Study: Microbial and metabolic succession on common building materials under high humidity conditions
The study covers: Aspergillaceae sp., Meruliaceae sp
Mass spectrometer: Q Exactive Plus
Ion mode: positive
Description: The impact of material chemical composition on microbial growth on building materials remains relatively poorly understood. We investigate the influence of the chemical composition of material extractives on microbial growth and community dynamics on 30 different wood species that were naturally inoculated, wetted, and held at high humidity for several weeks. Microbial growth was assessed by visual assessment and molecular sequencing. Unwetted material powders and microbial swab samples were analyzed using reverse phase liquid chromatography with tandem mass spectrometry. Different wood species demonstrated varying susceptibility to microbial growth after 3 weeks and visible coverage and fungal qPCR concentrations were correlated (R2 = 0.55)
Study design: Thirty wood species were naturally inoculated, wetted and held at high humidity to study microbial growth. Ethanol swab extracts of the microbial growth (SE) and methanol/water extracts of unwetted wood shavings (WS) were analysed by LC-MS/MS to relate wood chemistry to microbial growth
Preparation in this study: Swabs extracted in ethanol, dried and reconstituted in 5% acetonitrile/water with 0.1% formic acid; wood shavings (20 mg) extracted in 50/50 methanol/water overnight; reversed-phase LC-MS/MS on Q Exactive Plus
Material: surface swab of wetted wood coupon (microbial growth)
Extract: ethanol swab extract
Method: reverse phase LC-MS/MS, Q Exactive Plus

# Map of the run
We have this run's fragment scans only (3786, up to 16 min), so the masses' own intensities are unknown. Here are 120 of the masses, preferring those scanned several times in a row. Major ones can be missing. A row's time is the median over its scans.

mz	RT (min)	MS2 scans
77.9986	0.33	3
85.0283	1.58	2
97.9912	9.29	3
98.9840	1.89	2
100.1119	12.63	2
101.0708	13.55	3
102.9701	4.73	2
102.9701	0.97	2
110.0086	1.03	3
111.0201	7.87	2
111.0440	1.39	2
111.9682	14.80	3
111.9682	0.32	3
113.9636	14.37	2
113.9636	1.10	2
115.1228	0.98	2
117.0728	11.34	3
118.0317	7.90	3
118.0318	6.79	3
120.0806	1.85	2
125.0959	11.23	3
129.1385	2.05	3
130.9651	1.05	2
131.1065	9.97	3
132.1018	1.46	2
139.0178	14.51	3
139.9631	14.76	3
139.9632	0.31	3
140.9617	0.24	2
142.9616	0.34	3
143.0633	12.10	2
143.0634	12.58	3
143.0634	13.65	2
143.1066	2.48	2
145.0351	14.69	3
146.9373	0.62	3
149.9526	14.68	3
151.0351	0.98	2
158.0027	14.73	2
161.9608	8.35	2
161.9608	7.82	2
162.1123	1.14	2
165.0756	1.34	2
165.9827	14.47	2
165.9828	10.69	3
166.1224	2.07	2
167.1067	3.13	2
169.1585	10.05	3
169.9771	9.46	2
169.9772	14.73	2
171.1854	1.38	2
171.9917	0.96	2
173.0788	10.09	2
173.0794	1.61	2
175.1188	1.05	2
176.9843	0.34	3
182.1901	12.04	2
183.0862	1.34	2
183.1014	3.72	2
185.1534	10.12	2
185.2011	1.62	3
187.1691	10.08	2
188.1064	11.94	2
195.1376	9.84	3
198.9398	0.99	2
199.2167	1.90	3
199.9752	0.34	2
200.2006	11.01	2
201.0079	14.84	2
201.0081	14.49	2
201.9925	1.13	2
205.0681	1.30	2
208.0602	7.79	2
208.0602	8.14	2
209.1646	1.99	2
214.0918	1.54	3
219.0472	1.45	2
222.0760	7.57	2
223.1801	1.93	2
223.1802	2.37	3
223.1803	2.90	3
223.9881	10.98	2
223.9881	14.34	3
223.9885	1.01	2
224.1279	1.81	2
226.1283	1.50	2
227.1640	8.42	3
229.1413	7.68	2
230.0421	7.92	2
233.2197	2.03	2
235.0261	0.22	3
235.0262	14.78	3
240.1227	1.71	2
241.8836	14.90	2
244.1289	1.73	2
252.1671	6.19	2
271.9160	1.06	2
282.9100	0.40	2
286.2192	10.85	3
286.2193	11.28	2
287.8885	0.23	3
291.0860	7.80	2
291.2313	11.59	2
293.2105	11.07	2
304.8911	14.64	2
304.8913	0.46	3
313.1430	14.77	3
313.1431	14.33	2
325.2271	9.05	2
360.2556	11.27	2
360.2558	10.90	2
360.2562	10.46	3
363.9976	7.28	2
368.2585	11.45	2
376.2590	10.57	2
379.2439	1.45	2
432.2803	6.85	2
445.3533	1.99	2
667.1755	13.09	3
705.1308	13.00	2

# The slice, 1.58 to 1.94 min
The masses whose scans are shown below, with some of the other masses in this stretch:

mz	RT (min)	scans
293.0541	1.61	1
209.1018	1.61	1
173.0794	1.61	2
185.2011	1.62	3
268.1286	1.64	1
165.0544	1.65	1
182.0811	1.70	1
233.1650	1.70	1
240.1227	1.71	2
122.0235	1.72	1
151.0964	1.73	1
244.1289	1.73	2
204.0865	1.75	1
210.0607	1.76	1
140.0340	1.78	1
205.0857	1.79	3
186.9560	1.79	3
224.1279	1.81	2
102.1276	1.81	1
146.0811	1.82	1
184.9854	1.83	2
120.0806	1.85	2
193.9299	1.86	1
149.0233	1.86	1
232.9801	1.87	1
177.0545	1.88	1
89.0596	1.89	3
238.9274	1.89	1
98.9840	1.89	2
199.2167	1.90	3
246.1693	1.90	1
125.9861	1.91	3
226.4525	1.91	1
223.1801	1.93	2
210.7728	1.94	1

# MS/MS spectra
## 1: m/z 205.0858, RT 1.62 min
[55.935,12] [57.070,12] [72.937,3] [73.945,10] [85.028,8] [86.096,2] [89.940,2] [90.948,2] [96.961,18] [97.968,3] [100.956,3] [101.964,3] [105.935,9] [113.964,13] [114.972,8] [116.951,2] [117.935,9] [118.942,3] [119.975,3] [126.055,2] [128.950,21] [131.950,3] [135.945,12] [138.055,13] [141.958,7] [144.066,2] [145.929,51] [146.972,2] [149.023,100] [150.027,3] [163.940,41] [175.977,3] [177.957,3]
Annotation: Tentatively Monobutyl phthalate, CCCCOC(=O)c1ccccc1C(=O)O (C12H14O4, [M+H-H2O]+). Much of the strong signal is not assigned to this ion.

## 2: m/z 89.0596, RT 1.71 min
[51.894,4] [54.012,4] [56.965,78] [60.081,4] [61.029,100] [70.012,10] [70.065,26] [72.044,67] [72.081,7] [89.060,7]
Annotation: Mass differences fit C2H4 to 61.029. Fragments with one fitting formula: 61.029 C2H5O2+.

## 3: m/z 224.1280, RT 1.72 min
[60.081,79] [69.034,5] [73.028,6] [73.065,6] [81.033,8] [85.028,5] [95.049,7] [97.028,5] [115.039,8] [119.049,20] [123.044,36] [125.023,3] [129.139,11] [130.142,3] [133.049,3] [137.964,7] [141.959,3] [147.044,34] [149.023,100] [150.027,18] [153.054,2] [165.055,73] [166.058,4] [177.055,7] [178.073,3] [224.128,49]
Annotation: Ion formula probably C12H18NO3+.
Fragment ions: m/z 60.081 C3H10N+ | m/z 69.034 C4H5O+ | m/z 73.028 C3H5O2+ | m/z 73.065 C4H9O+ | m/z 81.033 C5H5O+ | m/z 85.028 C4H5O2+ | m/z 95.049 C6H7O+ | m/z 97.028 C5H5O2+ | m/z 115.039 C5H7O3+ | m/z 119.049 C8H7O+ | m/z 123.044 C7H7O2+ | m/z 147.044 C9H7O2+ | m/z 165.055 C9H9O3+ (C3H9N lost) | m/z 224.128 C12H18NO3+ (precursor)

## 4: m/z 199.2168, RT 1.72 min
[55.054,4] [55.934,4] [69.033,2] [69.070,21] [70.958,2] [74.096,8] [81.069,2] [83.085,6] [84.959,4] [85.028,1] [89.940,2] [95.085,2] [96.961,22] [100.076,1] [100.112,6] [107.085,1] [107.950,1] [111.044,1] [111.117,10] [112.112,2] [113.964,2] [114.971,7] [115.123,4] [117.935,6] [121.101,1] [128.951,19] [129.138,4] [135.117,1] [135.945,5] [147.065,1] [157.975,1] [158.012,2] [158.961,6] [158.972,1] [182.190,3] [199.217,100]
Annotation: Ion C12H27N2+, likely [M+H]+ of C12H26N2; structure open.

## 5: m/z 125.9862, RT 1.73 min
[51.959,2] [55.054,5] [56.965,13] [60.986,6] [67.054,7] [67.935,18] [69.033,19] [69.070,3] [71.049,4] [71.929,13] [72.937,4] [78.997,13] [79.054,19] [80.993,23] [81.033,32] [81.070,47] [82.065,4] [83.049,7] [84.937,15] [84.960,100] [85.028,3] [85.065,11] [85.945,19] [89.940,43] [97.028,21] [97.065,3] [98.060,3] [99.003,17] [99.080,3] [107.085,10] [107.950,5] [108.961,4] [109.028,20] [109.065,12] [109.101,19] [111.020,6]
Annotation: Unassigned.

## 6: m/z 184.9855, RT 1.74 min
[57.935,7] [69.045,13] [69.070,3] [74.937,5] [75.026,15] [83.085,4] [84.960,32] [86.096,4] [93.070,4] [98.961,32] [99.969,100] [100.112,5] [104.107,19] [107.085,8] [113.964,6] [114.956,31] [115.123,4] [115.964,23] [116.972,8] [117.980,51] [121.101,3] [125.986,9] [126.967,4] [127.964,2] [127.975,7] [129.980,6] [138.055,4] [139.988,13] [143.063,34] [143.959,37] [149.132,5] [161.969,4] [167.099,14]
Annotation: Likely inorganic or metal-containing ion.

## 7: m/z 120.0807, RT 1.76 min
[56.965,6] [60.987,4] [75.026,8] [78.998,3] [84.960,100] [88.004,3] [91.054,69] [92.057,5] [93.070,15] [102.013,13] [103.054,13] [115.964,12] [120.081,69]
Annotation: The ion is C8H10N+.

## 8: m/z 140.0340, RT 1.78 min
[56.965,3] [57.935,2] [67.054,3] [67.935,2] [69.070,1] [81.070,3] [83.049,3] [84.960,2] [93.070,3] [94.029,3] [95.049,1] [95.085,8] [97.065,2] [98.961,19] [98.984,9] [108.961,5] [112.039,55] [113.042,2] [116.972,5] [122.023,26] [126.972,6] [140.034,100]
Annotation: Ion C6H6NO3+, likely [M+H]+ of C6H5NO3; structure open.
Fragment ions: m/z 94.029 C5H4NO+ (CH2O2 lost) | m/z 112.039 C5H6NO2+ (CO lost) | m/z 122.023 C6H4NO2+ (H2O lost) | m/z 140.034 C6H6NO3+ (precursor)
Possible structures for C6H5NO3 [M+H]+ (probability): 5-Hydroxypicolinic acid, O=C(O)c1ccc(O)cn1, p=0.16 | 2-oxo-3H-pyridine-6-carboxylic acid, O=C1CC=CC(C(=O)O)=N1, p=0.03 | something else, p=0.81

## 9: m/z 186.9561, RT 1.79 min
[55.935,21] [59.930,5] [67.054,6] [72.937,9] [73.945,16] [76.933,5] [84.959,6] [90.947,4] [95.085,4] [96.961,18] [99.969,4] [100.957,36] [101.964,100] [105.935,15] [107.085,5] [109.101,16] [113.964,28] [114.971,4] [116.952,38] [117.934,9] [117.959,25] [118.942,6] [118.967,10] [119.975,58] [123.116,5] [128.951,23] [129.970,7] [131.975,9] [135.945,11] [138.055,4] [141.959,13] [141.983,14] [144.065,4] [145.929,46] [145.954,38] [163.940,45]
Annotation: Likely inorganic or metal-containing ion.

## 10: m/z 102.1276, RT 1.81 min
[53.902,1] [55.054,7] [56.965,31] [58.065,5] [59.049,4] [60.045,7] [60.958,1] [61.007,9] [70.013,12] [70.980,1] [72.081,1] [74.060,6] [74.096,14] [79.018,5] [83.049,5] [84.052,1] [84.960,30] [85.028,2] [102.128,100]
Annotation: The ion is C6H16N+.

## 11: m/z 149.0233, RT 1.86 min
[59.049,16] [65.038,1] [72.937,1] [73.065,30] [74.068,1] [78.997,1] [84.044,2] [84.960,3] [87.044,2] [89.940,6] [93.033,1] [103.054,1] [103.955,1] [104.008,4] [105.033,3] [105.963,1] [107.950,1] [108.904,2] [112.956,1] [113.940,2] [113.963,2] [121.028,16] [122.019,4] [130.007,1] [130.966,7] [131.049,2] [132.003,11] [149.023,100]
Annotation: The ion is C8H5O3+. A better scan would help confirm this.

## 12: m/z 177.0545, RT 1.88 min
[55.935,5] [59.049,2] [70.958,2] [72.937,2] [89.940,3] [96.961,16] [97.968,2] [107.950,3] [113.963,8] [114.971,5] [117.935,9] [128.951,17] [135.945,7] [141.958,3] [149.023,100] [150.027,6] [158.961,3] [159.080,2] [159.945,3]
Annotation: Ion formula probably C10H9O3+. May be an in-source fragment.
Fragment ions: m/z 149.023 C8H5O3+ (C2H4 lost)

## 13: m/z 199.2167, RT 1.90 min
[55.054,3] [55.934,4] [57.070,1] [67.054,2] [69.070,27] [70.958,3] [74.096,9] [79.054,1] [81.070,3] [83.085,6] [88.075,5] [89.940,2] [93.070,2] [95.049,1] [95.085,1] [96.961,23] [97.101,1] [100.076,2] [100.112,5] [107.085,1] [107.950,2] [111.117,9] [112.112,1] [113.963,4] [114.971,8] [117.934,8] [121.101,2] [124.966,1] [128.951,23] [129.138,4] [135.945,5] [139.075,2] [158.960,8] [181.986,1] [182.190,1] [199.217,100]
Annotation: Ion C12H27N2+, likely [M+H]+ of C12H26N2; structure open.

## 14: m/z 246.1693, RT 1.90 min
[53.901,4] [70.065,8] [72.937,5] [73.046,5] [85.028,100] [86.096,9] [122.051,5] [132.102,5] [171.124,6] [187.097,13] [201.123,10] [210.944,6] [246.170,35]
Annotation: The ion is C12H24NO4+. Class: Fatty Acyls.
Fragment ions: m/z 70.065 C4H8N+ | m/z 85.028 C4H5O2+ | m/z 86.096 C5H12N+ | m/z 132.102 C6H14NO2+ | m/z 187.097 C9H15O4+ (C3H9N lost) | m/z 246.170 C12H24NO4+ (precursor)

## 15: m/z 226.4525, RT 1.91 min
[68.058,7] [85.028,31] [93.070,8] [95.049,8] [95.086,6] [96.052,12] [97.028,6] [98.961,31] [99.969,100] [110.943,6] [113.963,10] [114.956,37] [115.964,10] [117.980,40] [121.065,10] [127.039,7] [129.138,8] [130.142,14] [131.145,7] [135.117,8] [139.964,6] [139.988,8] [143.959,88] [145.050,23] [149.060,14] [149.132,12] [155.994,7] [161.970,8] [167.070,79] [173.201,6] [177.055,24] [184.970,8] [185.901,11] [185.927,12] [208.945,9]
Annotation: Not annotated.

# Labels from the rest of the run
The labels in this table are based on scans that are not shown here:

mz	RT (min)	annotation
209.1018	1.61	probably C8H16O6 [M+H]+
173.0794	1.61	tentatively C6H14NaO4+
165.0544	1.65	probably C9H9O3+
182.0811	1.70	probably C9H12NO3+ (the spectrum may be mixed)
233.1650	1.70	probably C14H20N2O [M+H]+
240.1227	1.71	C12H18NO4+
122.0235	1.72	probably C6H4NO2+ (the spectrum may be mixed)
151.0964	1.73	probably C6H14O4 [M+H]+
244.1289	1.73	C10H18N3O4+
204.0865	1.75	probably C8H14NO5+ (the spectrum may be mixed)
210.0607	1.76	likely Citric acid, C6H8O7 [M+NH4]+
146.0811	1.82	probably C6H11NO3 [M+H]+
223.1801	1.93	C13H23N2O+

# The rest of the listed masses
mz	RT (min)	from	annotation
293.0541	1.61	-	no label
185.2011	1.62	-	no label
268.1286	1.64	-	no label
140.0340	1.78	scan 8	probably C6H5NO3 [M+H]+
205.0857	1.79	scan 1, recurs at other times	tentatively Monobutyl phthalate, C12H14O4 [M+H-H2O]+ (the spectrum may be mixed), usually a lab contaminant (perhaps background, or a peak's tail)
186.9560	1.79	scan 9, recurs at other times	probably an inorganic or metal-containing ion (perhaps background, or a peak's tail)
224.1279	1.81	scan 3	tentatively C12H18NO3+
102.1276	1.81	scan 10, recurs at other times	probably C6H16N+ (perhaps background, or a peak's tail)
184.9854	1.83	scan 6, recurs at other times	probably an inorganic or metal-containing ion (perhaps background, or a peak's tail)
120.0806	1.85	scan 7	probably C8H10N+
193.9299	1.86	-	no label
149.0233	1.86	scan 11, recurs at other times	probably C8H5O3+ (perhaps background, or a peak's tail)
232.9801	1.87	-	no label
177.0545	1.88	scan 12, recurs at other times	tentatively C10H9O3+ (perhaps background, or a peak's tail)
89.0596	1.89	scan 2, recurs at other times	no label (perhaps background, or a peak's tail)
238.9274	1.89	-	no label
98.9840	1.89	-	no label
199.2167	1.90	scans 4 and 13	probably C12H26N2 [M+H]+
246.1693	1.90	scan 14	C12H24NO4+
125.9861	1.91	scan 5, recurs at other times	no label (perhaps background, or a peak's tail)
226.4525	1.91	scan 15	no label
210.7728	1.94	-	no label